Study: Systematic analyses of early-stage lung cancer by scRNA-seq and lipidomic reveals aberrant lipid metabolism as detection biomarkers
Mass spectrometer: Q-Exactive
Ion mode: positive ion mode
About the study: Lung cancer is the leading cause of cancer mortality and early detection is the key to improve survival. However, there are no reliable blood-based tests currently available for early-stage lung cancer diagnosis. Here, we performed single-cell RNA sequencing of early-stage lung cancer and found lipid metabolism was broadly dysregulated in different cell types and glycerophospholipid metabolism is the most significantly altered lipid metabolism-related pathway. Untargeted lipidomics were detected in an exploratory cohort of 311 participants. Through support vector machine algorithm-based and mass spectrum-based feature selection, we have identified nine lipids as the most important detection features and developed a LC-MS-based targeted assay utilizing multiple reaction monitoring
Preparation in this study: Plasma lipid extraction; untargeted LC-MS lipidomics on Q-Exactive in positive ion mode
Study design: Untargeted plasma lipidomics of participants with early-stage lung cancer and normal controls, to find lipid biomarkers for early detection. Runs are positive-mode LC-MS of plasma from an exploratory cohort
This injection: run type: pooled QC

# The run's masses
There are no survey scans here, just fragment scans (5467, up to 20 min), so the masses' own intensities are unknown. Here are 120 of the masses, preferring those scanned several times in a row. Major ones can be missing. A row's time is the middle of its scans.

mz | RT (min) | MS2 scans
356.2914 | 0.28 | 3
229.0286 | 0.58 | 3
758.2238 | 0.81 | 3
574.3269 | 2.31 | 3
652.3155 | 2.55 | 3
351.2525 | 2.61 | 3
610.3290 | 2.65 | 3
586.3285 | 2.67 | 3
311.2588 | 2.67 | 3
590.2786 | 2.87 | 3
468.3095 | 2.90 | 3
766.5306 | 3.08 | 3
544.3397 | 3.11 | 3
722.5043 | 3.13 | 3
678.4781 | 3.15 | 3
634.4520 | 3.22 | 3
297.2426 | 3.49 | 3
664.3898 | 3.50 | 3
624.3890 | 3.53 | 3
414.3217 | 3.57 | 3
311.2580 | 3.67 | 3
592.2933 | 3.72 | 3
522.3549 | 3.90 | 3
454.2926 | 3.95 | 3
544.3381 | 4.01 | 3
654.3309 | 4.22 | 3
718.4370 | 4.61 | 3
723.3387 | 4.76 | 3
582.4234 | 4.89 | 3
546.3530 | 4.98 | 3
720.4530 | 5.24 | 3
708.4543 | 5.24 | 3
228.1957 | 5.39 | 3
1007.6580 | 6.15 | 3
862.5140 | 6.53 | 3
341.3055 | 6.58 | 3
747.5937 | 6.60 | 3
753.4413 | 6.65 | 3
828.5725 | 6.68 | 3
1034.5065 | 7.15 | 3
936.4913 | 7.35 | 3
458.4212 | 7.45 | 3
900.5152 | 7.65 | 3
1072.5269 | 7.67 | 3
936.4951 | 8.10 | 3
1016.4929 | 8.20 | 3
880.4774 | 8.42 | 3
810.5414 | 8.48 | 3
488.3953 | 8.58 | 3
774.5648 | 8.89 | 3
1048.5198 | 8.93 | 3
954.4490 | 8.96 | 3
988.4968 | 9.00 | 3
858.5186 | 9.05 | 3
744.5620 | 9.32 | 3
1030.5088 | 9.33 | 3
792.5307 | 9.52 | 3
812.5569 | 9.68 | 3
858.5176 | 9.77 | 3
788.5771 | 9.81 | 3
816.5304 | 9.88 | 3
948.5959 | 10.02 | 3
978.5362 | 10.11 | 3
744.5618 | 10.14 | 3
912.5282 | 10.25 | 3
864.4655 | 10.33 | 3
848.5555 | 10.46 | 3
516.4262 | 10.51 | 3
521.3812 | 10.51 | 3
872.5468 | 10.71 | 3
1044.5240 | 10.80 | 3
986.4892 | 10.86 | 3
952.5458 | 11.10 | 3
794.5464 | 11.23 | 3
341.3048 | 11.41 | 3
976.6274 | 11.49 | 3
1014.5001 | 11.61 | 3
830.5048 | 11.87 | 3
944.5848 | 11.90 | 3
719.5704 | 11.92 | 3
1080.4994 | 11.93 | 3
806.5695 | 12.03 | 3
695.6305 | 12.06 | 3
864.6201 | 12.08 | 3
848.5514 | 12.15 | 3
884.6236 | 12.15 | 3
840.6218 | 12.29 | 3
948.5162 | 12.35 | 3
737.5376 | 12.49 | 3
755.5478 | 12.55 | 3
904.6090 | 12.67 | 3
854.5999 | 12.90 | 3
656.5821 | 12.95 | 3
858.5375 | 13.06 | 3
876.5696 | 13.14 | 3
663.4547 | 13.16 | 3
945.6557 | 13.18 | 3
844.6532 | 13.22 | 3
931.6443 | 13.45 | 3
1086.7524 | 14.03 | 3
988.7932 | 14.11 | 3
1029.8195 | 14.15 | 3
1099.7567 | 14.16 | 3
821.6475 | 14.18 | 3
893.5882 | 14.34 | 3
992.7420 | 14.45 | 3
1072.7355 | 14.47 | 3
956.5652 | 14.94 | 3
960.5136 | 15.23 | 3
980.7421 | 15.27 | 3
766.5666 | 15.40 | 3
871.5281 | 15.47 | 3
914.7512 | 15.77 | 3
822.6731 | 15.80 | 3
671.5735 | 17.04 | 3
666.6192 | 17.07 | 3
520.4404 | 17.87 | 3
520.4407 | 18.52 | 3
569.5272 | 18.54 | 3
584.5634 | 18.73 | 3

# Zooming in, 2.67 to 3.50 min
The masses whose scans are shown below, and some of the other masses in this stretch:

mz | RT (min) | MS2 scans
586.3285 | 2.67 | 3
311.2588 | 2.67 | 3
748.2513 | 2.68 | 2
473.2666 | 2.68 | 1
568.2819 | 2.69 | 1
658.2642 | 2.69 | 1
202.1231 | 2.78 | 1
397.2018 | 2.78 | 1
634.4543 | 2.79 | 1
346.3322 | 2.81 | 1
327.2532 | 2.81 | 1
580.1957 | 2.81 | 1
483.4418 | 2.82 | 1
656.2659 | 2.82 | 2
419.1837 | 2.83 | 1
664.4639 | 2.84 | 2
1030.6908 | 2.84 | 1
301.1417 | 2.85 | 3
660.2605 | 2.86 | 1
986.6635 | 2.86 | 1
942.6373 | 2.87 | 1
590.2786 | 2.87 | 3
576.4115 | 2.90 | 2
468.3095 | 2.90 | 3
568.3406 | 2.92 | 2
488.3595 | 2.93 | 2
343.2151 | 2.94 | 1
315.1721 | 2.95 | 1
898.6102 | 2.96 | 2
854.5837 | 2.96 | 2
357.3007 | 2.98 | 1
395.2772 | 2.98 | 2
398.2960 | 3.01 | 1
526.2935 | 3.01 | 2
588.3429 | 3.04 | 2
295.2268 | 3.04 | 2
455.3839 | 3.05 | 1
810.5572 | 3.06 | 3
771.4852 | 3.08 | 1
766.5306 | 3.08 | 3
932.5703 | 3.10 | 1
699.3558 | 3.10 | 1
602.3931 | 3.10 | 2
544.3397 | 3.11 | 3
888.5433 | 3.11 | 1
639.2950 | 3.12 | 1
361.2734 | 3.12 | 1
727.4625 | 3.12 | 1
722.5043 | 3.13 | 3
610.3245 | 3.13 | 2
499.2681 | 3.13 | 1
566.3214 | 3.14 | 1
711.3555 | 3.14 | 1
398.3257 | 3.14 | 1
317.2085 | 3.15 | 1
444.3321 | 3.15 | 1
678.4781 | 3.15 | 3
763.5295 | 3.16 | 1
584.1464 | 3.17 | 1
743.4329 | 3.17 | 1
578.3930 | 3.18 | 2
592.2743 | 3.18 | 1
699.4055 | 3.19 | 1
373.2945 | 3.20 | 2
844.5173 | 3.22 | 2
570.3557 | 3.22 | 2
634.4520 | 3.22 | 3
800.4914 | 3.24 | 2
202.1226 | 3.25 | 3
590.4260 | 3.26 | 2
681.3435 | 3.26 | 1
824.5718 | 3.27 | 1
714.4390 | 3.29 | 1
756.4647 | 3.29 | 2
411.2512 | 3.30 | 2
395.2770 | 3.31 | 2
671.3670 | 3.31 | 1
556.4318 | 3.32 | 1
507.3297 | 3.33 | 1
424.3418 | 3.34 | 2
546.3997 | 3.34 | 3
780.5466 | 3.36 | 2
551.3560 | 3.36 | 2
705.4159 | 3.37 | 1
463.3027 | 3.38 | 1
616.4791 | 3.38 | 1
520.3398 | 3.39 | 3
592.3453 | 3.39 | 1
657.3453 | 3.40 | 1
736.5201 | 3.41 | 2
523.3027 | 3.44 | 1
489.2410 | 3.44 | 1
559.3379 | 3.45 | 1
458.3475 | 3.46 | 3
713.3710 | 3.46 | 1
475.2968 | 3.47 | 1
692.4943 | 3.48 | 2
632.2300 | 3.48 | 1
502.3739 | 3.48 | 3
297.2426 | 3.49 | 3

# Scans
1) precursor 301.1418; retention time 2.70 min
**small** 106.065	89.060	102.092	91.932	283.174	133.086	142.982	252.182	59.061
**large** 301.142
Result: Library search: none. No confident formula. By mass alone: 106.065 C7H8N+, 89.060 C4H9O2+, 59.061 C2H7N2+. Commonly read as 89.060 (polyethylene glycol unit), though other structures fit.

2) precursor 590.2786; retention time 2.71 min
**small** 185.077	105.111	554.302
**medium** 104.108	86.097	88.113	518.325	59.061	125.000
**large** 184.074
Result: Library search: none. Formula candidates: C32H45KN3O3S+ 0.59. If right, neutral C32H45N3O3S, [M+K]+. If C32H45KN3O3S+: assigned product ions: 125.000 C4H6KO2+, 104.108 C5H14NO+, 88.113 C5H14N+, 86.097 C5H12N+, 59.061 C2H7N2+.

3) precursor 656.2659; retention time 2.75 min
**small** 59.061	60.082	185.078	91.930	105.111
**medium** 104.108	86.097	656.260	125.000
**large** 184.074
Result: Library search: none. No confident formula. By mass alone: 104.108 C5H14NO+, 86.097 C5H12N+, 60.082 C3H10N+, 59.061 C2H7N2+. Commonly read as 104.108 (choline), though other structures fit.

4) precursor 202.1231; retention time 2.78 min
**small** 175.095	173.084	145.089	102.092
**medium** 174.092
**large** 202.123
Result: Tentatively 6-ethoxy-2,4-dimethylquinoline, CCOc1ccc2nc(C)cc(C)c2c1 (C13H15NO, [M+H]+). (p = 0.67). Likely class: Quinolines and derivatives.
Annotated peaks: 174.092 = C11H12NO+ (C2H4 lost) | 202.123 = C13H16NO+ (precursor)
Ranked candidates for C13H15NO [M+H]+: 6-ethoxy-2,4-dimethylquinoline, CCOc1ccc2nc(C)cc(C)c2c1 (0.67) | none of these (0.33)

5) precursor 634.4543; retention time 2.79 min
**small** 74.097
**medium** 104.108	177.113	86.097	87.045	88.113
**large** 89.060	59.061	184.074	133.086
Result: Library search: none. No confident formula. By mass alone: 104.108 C5H14NO+, 89.060 C4H9O2+, 88.113 C5H14N+, 87.045 C4H7O2+, 86.097 C5H12N+, 74.097 C4H12N+, 59.061 C2H7N2+. Commonly read as 104.108 (choline), 89.060 (polyethylene glycol unit), though other structures fit.

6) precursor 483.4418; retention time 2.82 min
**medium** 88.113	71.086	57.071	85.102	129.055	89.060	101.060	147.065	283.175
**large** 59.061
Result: C30H59O4+; most likely C30H58O4 as [M+H]+. No structure assigned. A better scan would help confirm this. (p = 0.91).
Annotated peaks: 57.071 = C4H9+ | 71.086 = C5H11+ | 85.102 = C6H13+ | 101.060 = C5H9O2+ | 129.055 = C6H9O3+ | 147.065 = C6H11O4+
Ranked candidates for C30H58O4 [M+H]+: bis(10-methylundecyl) hexanedioate, CC(C)CCCCCCCCCOC(=O)CCCCC(=O)OCCCCCCCCCC(C)C (0.21) | didodecyl hexanedioate, CCCCCCCCCCCCOC(=O)CCCCC(=O)OCCCCCCCCCCCC (0.08) | bis(2-ethyldecyl) hexanedioate, CCCCCCCCC(CC)COC(=O)CCCCC(=O)OCC(CC)CCCCCCCC (0.04) | bis(2-butyloctyl) hexanedioate, CCCCCCC(CCCC)COC(=O)CCCCC(=O)OCC(CCCC)CCCCCC (0.04) | none of these (0.63)

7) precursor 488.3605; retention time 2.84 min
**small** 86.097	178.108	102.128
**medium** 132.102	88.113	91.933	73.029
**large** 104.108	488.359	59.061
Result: Best ion formula, uncertain: C26H50NO7+. A better scan would help confirm this. (p = 0.66).
Annotated peaks: 73.029 = C3H5O2+ | 178.108 = C7H16NO4+ | 488.359 = C26H50NO7+ (precursor)

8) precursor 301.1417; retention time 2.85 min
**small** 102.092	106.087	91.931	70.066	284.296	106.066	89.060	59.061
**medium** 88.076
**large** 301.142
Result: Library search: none. No confident formula. By mass alone: 106.087 C4H12NO2+, 106.066 C7H8N+, 89.060 C4H9O2+, 88.076 C4H10NO+, 70.066 C4H8N+, 59.061 C2H7N2+. Commonly read as 89.060 (polyethylene glycol unit), 70.066 (proline immonium), though other structures fit.

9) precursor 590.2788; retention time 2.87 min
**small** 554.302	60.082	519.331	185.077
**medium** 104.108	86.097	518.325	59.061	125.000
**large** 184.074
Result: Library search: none. Formula candidates: C32H45KN3O3S+ 0.56. If right, neutral C32H45N3O3S, [M+K]+. If C32H45KN3O3S+: peaks explained: 125.000 C4H6KO2+, 104.108 C5H14NO+, 86.097 C5H12N+, 60.082 C3H10N+, 59.061 C2H7N2+.

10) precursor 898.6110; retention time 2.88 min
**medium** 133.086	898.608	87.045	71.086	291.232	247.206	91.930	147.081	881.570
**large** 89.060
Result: [M+NH4]+ of C45H84O16; a weak lead is CCCCCCCCCc1ccc(OCCOCCOCCOCCOCCOCCOCCOCCOCCOCCOCCOCCOCCOCCOCCO)cc1 or something close to it. (p = 0.53). Likely class: Phenol ethers.
Annotated peaks: 71.086 = C5H11+ | 87.045 = C4H7O2+ | 89.060 = C4H9O2+ | 133.086 = C6H13O3+ | 147.081 = C10H11O+ | 247.206 = C17H27O+ | 291.232 = C19H31O2+ | 898.608 = C45H88NO16+ (precursor)
Ranked candidates for C45H84O16 [M+NH4]+: CCCCCCCCCc1ccc(OCCOCCOCCOCCOCCOCCOCCOCCOCCOCCOCCOCCOCCOCCOCCO)cc1 (0.38) | CCCCCCCCCc1ccccc1OCCOCCOCCOCCOCCOCCOCCOCCOCCOCCOCCOCCOCCOCCOCCO (0.06) | CCC(C)CCC(CC)c1ccc(OCCOCCOCCOCCOCCOCCOCCOCCOCCOCCOCCOCCOCCOCCOCCO)cc1 (0.04) | CCCCCCC(C)(C)c1ccc(OCCOCCOCCOCCOCCOCCOCCOCCOCCOCCOCCOCCOCCOCCOCCO)cc1 (0.04) | CCCCCC(C)(CC)c1ccc(OCCOCCOCCOCCOCCOCCOCCOCCOCCOCCOCCOCCOCCOCCOCCO)cc1 (0.03) | none of these (0.45)

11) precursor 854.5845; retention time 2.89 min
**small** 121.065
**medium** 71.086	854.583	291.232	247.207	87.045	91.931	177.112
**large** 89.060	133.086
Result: [M+NH4]+ of C43H80O15; a weak lead is CCCCCCCCCc1ccc(OCCOCCOCCOCCOCCOCCOCCOCCOCCOCCOCCOCCOCCOCCO)cc1 or something close to it. (p = 0.52).
Annotated peaks: 71.086 = C5H11+ | 87.045 = C4H7O2+ | 89.060 = C4H9O2+ | 121.065 = C8H9O+ | 133.086 = C6H13O3+ | 177.112 = C8H17O4+ | 247.207 = C17H27O+ | 291.232 = C19H31O2+ | 854.583 = C43H84NO15+ (precursor)
Ranked candidates for C43H80O15 [M+NH4]+: CCCCCCCCCc1ccc(OCCOCCOCCOCCOCCOCCOCCOCCOCCOCCOCCOCCOCCOCCO)cc1 (0.33) | CCC(C)CCC(CC)c1ccc(OCCOCCOCCOCCOCCOCCOCCOCCOCCOCCOCCOCCOCCOCCO)cc1 (0.06) | CCCCCCC(C)(C)c1ccc(OCCOCCOCCOCCOCCOCCOCCOCCOCCOCCOCCOCCOCCOCCO)cc1 (0.04) | none of these (0.57)

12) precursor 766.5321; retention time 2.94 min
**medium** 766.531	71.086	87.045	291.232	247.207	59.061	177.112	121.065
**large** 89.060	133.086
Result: [M+NH4]+ of C39H72O13; a weak lead is CCCCCCCCCc1ccc(OCCOCCOCCOCCOCCOCCOCCOCCOCCOCCOCCOCCO)cc1 or something close to it. (p = 0.53).
Annotated peaks: 71.086 = C5H11+ | 87.045 = C4H7O2+ | 89.060 = C4H9O2+ | 121.065 = C8H9O+ | 133.086 = C6H13O3+ | 177.112 = C8H17O4+ | 247.207 = C17H27O+ | 291.232 = C19H31O2+ | 766.531 = C39H76NO13+ (precursor)
Ranked candidates for C39H72O13 [M+NH4]+: CCCCCCCCCc1ccc(OCCOCCOCCOCCOCCOCCOCCOCCOCCOCCOCCOCCO)cc1 (0.34) | CCCCCCC(C)(C)c1ccc(OCCOCCOCCOCCOCCOCCOCCOCCOCCOCCOCCOCCO)cc1 (0.10) | CCC(C)CCC(CC)c1ccc(OCCOCCOCCOCCOCCOCCOCCOCCOCCOCCOCCOCCO)cc1 (0.06) | CCCCC(CCCC)c1ccc(OCCOCCOCCOCCOCCOCCOCCOCCOCCOCCOCCOCCO)cc1 (0.03) | none of these (0.47)

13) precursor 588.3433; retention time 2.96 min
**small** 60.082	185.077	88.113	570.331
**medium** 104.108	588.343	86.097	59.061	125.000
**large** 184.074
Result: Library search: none. No confident formula. By mass alone: 104.108 C5H14NO+, 86.097 C5H12N+, 60.082 C3H10N+, 59.061 C2H7N2+. Commonly read as 104.108 (choline), though other structures fit.

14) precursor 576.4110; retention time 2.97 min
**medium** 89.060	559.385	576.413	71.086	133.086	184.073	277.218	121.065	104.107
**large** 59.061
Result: Composition C30H58NO9+; not identified further. (p = 1.00).
Annotated peaks: 71.086 = C5H11+ | 89.060 = C4H9O2+ | 121.065 = C8H9O+ | 133.086 = C6H13O3+ | 277.218 = C18H29O2+ | 559.385 = C30H55O9+ (NH3 lost) | 576.413 = C30H58NO9+ (precursor)

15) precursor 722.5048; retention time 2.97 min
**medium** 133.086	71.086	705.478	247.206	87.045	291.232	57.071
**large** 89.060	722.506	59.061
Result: [M+NH4]+ of C37H68O12; a weak lead is CCCCCCCCCc1ccc(OCCOCCOCCOCCOCCOCCOCCOCCOCCOCCOCCO)cc1 or something close to it. (p = 0.53).
Annotated peaks: 57.071 = C4H9+ | 71.086 = C5H11+ | 87.045 = C4H7O2+ | 89.060 = C4H9O2+ | 133.086 = C6H13O3+ | 247.206 = C17H27O+ | 291.232 = C19H31O2+ | 705.478 = C37H69O12+ (NH3 lost) | 722.506 = C37H72NO12+ (precursor)
Ranked candidates for C37H68O12 [M+NH4]+: CCCCCCCCCc1ccc(OCCOCCOCCOCCOCCOCCOCCOCCOCCOCCOCCO)cc1 (0.35) | CCCCCCC(C)(C)c1ccc(OCCOCCOCCOCCOCCOCCOCCOCCOCCOCCOCCO)cc1 (0.11) | CCC(C)CCC(CC)c1ccc(OCCOCCOCCOCCOCCOCCOCCOCCOCCOCCOCCO)cc1 (0.07) | none of these (0.47)

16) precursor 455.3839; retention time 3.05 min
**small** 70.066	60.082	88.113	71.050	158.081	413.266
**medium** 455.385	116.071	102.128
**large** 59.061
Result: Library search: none. Formula candidates: C26H51N2O4+ 0.64. If right, neutral C26H50N2O4, [M+H]+. If C26H51N2O4+: assigned ions: 158.081 C7H12NO3+, 116.071 C5H10NO2+, 102.128 C6H16N+, 88.113 C5H14N+, 71.050 C4H7O+, 70.066 C4H8N+, 60.082 C3H10N+, 59.061 C2H7N2+.

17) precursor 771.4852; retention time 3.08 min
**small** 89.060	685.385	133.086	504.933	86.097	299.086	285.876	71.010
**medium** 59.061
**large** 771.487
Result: Appears at about the same time as scan 12, and the two masses fit one molecule, C39H72O13, as [M+NH4]+ there and [M+Na]+ here. The ion is then C39H72NaO13+.

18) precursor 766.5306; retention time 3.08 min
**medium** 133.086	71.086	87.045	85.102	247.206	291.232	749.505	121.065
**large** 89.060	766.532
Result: [M+NH4]+ of C39H72O13; a weak lead is CCCCCCCCCc1ccc(OCCOCCOCCOCCOCCOCCOCCOCCOCCOCCOCCOCCO)cc1 or something close to it. (p = 0.52).
Annotated peaks: 71.086 = C5H11+ | 85.102 = C6H13+ | 87.045 = C4H7O2+ | 89.060 = C4H9O2+ | 121.065 = C8H9O+ | 133.086 = C6H13O3+ | 247.206 = C17H27O+ | 291.232 = C19H31O2+ | 749.505 = C39H73O13+ (NH3 lost) | 766.532 = C39H76NO13+ (precursor)
Ranked candidates for C39H72O13 [M+NH4]+: CCCCCCCCCc1ccc(OCCOCCOCCOCCOCCOCCOCCOCCOCCOCCOCCOCCO)cc1 (0.33) | CCCCCCC(C)(C)c1ccc(OCCOCCOCCOCCOCCOCCOCCOCCOCCOCCOCCOCCO)cc1 (0.04) | none of these (0.63)

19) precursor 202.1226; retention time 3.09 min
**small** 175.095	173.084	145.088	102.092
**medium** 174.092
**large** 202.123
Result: Tentatively 6-ethoxy-2,4-dimethylquinoline, CCOc1ccc2nc(C)cc(C)c2c1 (C13H15NO, [M+H]+). (p = 0.67).
Annotated peaks: 174.092 = C11H12NO+ (C2H4 lost) | 202.123 = C13H16NO+ (precursor)
Ranked candidates for C13H15NO [M+H]+: 6-ethoxy-2,4-dimethylquinoline, CCOc1ccc2nc(C)cc(C)c2c1 (0.67) | none of these (0.33)

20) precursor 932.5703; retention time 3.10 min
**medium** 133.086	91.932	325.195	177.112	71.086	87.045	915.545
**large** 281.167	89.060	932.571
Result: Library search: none. No confident formula. Losses from the precursor: NH3 to 915.545. By mass alone: 89.060 C4H9O2+, 87.045 C4H7O2+, 71.086 C5H11+. Commonly read as 89.060 (polyethylene glycol unit), though other structures fit.

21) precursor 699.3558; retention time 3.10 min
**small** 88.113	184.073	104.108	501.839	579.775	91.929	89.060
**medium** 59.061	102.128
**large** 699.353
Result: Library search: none. No confident formula. By mass alone: 104.108 C5H14NO+, 102.128 C6H16N+, 89.060 C4H9O2+, 88.113 C5H14N+, 59.061 C2H7N2+. Commonly read as 104.108 (choline), though other structures fit.

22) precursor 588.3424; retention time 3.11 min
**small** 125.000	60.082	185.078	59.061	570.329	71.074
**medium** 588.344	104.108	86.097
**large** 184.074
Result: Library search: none. No confident formula. By mass alone: 104.108 C5H14NO+, 86.097 C5H12N+. Commonly read as 104.108 (choline), though other structures fit.

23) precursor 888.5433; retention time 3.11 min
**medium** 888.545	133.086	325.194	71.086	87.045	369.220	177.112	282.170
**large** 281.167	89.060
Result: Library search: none. No confident formula. By mass alone: 89.060 C4H9O2+, 87.045 C4H7O2+, 71.086 C5H11+. Commonly read as 89.060 (polyethylene glycol unit), though other structures fit.

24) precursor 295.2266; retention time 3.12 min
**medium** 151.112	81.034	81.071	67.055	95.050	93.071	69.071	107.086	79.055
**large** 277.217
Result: C18H31O3+; most likely C18H30O3 as [M+H]+. No structure assigned. (p = 0.99).
Annotated peaks: 67.055 = C5H7+ | 69.071 = C5H9+ | 79.055 = C6H7+ | 81.034 = C5H5O+ | 81.071 = C6H9+ | 93.071 = C7H9+ | 95.050 = C6H7O+ | 107.086 = C8H11+ (C10H20O3 lost) | 151.112 = C10H15O+ (C8H16O2 lost) | 277.217 = C18H29O2+ (H2O lost)

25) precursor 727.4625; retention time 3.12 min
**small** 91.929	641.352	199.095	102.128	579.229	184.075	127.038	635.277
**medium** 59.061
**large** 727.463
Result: Elutes with scan 15, and together they fit one molecule, C37H68O12, as [M+NH4]+ there and [M+Na]+ here. So this ion is probably C37H68NaO12+.

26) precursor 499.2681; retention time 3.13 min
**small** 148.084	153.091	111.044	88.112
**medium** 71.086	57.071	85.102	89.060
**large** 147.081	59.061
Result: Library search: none. No confident formula. By mass alone: 89.060 C4H9O2+, 88.112 C5H14N+, 85.102 C6H13+, 71.086 C5H11+, 59.061 C2H7N2+, 57.071 C4H9+.

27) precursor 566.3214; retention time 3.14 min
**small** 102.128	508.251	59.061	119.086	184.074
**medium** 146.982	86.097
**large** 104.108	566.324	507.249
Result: A weak lead: LPC 20:4, C28H50NO7P, [M+Na]+. (p = 0.54).
Annotated peaks: 86.097 = C5H12N+ | 102.128 = C6H16N+ | 104.108 = C5H14NO+ | 119.086 = C9H11+ | 146.982 = C2H5NaO4P+ | 507.249 = C25H41NaO7P+ (C3H9N lost) | 566.324 = C28H50NNaO7P+ (precursor)

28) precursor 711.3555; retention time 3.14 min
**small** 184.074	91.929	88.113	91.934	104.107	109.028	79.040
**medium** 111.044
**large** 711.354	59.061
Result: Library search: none. No confident formula. By mass alone: 104.107 C5H14NO+, 88.113 C5H14N+, 59.061 C2H7N2+.

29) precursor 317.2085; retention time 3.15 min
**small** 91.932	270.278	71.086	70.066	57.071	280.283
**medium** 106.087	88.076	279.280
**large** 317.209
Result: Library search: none. No confident formula. By mass alone: 106.087 C4H12NO2+, 88.076 C4H10NO+, 71.086 C5H11+, 70.066 C4H8N+, 57.071 C4H9+. Commonly read as 70.066 (proline immonium), though other structures fit.

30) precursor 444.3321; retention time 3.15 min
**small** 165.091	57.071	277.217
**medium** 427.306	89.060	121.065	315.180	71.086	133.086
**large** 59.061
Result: Composition C24H46NO6+; not identified further. Some main peaks are unassigned, so the spectrum may be mixed.

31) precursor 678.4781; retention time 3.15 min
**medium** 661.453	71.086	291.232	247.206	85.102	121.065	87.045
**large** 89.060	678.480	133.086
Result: C35H68NO11+; most likely C35H64O11 as [M+NH4]+. No structure assigned. (p = 0.96).
Annotated peaks: 71.086 = C5H11+ | 85.102 = C6H13+ | 87.045 = C4H7O2+ | 89.060 = C4H9O2+ | 121.065 = C8H9O+ | 133.086 = C6H13O3+ | 247.206 = C17H27O+ | 291.232 = C19H31O2+ | 661.453 = C35H65O11+ (NH3 lost) | 678.480 = C35H68NO11+ (precursor)
Ranked candidates for C35H64O11 [M+NH4]+: CCCCCCCCCc1ccc(OCCOCCOCCOCCOCCOCCOCCOCCOCCOCCO)cc1 (0.29) | CCCCCCC(C)(C)c1ccc(OCCOCCOCCOCCOCCOCCOCCOCCOCCOCCO)cc1 (0.14) | CC(C)C(C)CC(C)(C)c1ccc(OCCOCCOCCOCCOCCOCCOCCOCCOCCOCCO)cc1 (0.06) | CC(C)CCCCCCc1ccc(OCCOCCOCCOCCOCCOCCOCCOCCOCCOCCO)cc1 (0.03) | none of these (0.48)

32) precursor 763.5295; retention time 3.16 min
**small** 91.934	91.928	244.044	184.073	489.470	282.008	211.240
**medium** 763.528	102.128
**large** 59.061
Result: Best ion formula, uncertain: C42H77NaO8P+. This ion alone may not settle the call. Some main peaks are unassigned, so the spectrum may be mixed.

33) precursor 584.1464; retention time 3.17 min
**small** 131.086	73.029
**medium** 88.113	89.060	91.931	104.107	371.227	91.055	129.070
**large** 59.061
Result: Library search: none. Formula candidates: C22H26N5O14+ 0.16. By mass alone: 131.086 C10H11+, 104.107 C5H14NO+, 91.055 C7H7+, 89.060 C4H9O2+, 88.113 C5H14N+, 73.029 C3H5O2+, 59.061 C2H7N2+. Commonly read as 104.107 (choline), 89.060 (polyethylene glycol unit), though other structures fit.

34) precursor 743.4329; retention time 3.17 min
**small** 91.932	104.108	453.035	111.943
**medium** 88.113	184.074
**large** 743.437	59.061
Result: Comes out with scan 15, and together they fit one molecule, C37H68O12, as [M+NH4]+ there and [M+K]+ here. That would make the ion C37H68KO12+.

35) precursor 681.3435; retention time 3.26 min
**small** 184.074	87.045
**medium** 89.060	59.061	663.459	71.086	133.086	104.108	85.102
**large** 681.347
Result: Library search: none. No confident formula. By mass alone: 104.108 C5H14NO+, 89.060 C4H9O2+, 87.045 C4H7O2+, 85.102 C6H13+, 71.086 C5H11+, 59.061 C2H7N2+. Commonly read as 104.108 (choline), 89.060 (polyethylene glycol unit), though other structures fit.

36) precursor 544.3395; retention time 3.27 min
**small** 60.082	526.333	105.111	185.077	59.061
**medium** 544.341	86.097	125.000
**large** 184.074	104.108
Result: Appears at about the same time as scan 27, and the two masses fit one molecule, C28H50NO7P, as [M+Na]+ there and [M+H]+ here. [M+H]+ of LPC 20:4, C28H50NO7P (rule-based lipid annotation).
Annotated peaks: 60.082 = C3H10N+ | 86.097 = C5H12N+ | 104.108 = C5H14NO+ | 125.000 = C2H6O4P+ | 526.333 = C28H49NO6P+ (H2O lost) | 544.341 = C28H51NO7P+ (precursor)

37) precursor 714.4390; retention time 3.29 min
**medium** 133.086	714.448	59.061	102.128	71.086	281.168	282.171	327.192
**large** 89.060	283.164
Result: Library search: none. No confident formula. By mass alone: 102.128 C6H16N+, 89.060 C4H9O2+, 71.086 C5H11+, 59.061 C2H7N2+. Commonly read as 89.060 (polyethylene glycol unit), though other structures fit.

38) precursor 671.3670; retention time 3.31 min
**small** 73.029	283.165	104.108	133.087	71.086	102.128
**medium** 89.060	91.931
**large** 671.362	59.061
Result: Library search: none. No confident formula. By mass alone: 89.060 C4H9O2+, 73.029 C3H5O2+, 59.061 C2H7N2+.

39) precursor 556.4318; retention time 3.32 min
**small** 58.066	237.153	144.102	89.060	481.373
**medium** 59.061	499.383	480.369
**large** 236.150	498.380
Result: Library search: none. Formula candidates: C30H58N3O6+ 0.22. By mass alone: 59.061 C2H7N2+, 58.066 C3H8N+.

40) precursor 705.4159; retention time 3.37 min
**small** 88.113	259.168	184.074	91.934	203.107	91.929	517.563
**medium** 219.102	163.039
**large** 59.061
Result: Best ion formula, uncertain: C34H61N2O13+. This ion alone may not settle the call. (p = 0.89).
Annotated peaks: 59.061 = C2H7N2+ | 88.113 = C5H14N+ | 163.039 = C9H7O3+ | 219.102 = C13H15O3+

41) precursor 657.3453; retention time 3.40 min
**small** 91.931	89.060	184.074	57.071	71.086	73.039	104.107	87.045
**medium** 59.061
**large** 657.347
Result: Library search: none. No confident formula. By mass alone: 104.107 C5H14NO+, 89.060 C4H9O2+, 87.045 C4H7O2+, 73.039 C2H5N2O+, 71.086 C5H11+, 59.061 C2H7N2+, 57.071 C4H9+. Commonly read as 104.107 (choline), 89.060 (polyethylene glycol unit), though other structures fit.

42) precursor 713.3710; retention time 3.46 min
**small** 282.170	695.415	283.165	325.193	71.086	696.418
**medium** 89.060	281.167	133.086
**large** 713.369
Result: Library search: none. No confident formula. By mass alone: 89.060 C4H9O2+, 71.086 C5H11+. Commonly read as 89.060 (polyethylene glycol unit), though other structures fit.

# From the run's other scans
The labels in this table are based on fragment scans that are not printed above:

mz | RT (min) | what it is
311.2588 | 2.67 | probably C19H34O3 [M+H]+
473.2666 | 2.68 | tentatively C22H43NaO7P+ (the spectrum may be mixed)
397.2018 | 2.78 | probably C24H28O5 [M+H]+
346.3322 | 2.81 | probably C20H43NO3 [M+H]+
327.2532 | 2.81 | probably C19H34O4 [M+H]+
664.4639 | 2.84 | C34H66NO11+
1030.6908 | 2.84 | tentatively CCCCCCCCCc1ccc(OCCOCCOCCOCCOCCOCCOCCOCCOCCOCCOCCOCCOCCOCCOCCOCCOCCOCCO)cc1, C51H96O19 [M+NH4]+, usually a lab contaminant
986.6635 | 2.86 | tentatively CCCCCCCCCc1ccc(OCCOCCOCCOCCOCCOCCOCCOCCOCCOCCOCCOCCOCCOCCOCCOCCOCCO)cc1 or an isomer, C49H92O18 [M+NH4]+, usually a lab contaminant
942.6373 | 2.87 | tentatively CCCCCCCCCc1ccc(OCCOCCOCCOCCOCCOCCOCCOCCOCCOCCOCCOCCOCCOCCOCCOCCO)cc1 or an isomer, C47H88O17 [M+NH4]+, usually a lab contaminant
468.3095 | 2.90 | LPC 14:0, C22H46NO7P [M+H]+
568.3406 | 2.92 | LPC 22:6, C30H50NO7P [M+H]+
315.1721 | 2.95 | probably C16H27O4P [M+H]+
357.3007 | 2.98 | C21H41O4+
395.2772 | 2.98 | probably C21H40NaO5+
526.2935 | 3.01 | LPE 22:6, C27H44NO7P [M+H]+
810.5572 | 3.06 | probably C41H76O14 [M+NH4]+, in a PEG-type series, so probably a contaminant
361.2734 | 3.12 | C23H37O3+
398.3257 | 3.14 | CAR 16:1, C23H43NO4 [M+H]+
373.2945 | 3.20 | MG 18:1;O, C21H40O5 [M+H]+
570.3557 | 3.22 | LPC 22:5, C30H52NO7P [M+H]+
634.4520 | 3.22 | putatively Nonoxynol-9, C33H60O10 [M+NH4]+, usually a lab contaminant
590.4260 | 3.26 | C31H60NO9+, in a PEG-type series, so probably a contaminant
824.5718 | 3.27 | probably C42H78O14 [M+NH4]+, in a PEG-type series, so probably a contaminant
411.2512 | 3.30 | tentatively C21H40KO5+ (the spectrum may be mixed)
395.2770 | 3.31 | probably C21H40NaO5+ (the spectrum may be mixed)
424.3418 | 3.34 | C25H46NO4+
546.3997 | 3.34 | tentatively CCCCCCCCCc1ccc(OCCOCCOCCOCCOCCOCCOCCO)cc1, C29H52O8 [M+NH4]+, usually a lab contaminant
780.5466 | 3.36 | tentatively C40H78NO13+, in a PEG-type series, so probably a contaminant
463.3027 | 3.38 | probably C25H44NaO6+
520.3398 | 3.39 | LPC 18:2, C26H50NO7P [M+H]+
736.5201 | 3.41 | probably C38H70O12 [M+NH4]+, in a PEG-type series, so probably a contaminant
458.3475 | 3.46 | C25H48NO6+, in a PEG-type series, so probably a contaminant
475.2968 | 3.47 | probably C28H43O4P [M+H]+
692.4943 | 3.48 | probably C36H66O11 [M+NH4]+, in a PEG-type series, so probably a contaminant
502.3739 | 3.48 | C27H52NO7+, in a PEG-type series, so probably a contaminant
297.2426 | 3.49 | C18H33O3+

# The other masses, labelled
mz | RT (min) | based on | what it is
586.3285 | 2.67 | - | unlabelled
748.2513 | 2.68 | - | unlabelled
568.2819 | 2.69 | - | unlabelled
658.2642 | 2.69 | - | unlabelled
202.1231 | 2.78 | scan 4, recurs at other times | tentatively 6-ethoxy-2,4-dimethylquinoline, C13H15NO [M+H]+ (perhaps background, or a peak's tail)
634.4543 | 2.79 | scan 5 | unlabelled
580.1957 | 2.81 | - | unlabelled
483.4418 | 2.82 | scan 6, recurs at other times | probably C30H58O4 [M+H]+ (perhaps background, or a peak's tail)
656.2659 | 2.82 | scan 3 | unlabelled
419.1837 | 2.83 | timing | probably [M+Na]+ of the molecule that gives 397.2018 (C24H28O5)
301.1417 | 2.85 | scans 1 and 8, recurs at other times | unlabelled (perhaps background, or a peak's tail)
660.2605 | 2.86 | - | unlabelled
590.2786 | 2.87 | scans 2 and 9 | unlabelled
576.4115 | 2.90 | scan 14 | C30H58NO9+
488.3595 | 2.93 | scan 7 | tentatively C26H50NO7+
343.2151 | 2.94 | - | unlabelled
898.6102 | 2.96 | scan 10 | tentatively CCCCCCCCCc1ccc(OCCOCCOCCOCCOCCOCCOCCOCCOCCOCCOCCOCCOCCOCCOCCO)cc1 or an isomer, C45H84O16 [M+NH4]+, usually a lab contaminant
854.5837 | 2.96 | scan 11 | tentatively CCCCCCCCCc1ccc(OCCOCCOCCOCCOCCOCCOCCOCCOCCOCCOCCOCCOCCOCCO)cc1 or an isomer, C43H80O15 [M+NH4]+, usually a lab contaminant
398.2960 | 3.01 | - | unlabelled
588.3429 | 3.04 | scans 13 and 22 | unlabelled
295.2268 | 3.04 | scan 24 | probably C18H30O3 [M+H]+
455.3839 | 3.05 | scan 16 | unlabelled
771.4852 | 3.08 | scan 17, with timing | probably [M+Na]+ of the molecule that gives 766.5306 (C39H72O13), usually a lab contaminant
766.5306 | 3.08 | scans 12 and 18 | tentatively CCCCCCCCCc1ccc(OCCOCCOCCOCCOCCOCCOCCOCCOCCOCCOCCOCCO)cc1 or an isomer, C39H72O13 [M+NH4]+, usually a lab contaminant
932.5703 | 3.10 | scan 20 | unlabelled
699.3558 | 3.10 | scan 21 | unlabelled
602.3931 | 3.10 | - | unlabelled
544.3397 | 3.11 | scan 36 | LPC 20:4, C28H50NO7P [M+H]+
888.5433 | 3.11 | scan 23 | unlabelled
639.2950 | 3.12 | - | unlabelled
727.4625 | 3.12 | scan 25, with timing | probably [M+Na]+ of the molecule that gives 722.5043 (C37H68O12), usually a lab contaminant
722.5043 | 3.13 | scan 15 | tentatively CCCCCCCCCc1ccc(OCCOCCOCCOCCOCCOCCOCCOCCOCCOCCOCCO)cc1 or an isomer, C37H68O12 [M+NH4]+, usually a lab contaminant
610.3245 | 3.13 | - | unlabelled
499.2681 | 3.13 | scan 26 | unlabelled
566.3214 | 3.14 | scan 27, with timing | probably [M+Na]+ of the molecule that gives 544.3397 (LPC 20:4)
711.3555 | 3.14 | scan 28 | unlabelled
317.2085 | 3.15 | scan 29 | unlabelled
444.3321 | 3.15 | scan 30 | probably C24H46NO6+ (the spectrum may be mixed)
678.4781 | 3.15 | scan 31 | probably C35H64O11 [M+NH4]+, in a PEG-type series, so probably a contaminant
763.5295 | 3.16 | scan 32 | tentatively C42H77NaO8P+ (the spectrum may be mixed)
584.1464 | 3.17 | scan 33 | unlabelled
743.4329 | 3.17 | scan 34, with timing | probably [M+K]+ of the molecule that gives 722.5043 (C37H68O12), usually a lab contaminant
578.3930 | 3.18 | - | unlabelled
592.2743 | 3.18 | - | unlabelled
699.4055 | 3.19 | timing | probably [M+K]+ of the molecule that gives 678.4781 (C35H64O11), in a PEG-type series, so probably a contaminant
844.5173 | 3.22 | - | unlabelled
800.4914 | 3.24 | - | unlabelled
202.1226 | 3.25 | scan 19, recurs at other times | tentatively 6-ethoxy-2,4-dimethylquinoline, C13H15NO [M+H]+ (perhaps background, or a peak's tail)
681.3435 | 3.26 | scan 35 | unlabelled
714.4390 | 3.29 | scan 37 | unlabelled
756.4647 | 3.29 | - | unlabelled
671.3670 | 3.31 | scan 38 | unlabelled
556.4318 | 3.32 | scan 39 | unlabelled
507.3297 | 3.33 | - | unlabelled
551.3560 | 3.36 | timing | probably [M+Na]+ of the molecule that gives 546.3997 (tentatively CCCCCCCCCc1ccc(OCCOCCOCCOCCOCCOCCOCCO)cc1), usually a lab contaminant
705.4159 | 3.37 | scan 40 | tentatively C34H61N2O13+
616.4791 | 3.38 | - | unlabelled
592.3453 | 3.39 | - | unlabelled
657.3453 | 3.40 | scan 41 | unlabelled
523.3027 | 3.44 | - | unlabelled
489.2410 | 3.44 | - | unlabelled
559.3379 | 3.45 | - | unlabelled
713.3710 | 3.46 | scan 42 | unlabelled
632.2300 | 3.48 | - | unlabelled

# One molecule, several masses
- At 2.78 min, 2 masses probably come from one molecule, C24H28O5: 397.2018 [M+H]+ and 419.1837 [M+Na]+.
- At 3.08 min, 2 masses probably come from one molecule, tentatively CCCCCCCCCc1ccc(OCCOCCOCCOCCOCCOCCOCCOCCOCCOCCOCCOCCO)cc1 or an isomer (C39H72O13), usually a lab contaminant: 766.5306 [M+NH4]+ and 771.4852 [M+Na]+.
- At 3.11 min, 2 masses probably come from one molecule, LPC 20:4 (C28H50NO7P): 544.3397 [M+H]+ and 566.3214 [M+Na]+.
- At 3.13 min, 3 masses probably come from one molecule, tentatively CCCCCCCCCc1ccc(OCCOCCOCCOCCOCCOCCOCCOCCOCCOCCOCCO)cc1 or an isomer (C37H68O12), usually a lab contaminant: 722.5043 [M+NH4]+, 727.4625 [M+Na]+ and 743.4329 [M+K]+.
- At 3.15 min, 2 masses probably come from one molecule, C35H64O11, in a PEG-type series, so probably a contaminant: 678.4781 [M+NH4]+ and 699.4055 [M+K]+.
- At 3.34 min, 2 masses probably come from one molecule, tentatively CCCCCCCCCc1ccc(OCCOCCOCCOCCOCCOCCOCCO)cc1 (C29H52O8), usually a lab contaminant: 546.3997 [M+NH4]+ and 551.3560 [M+Na]+.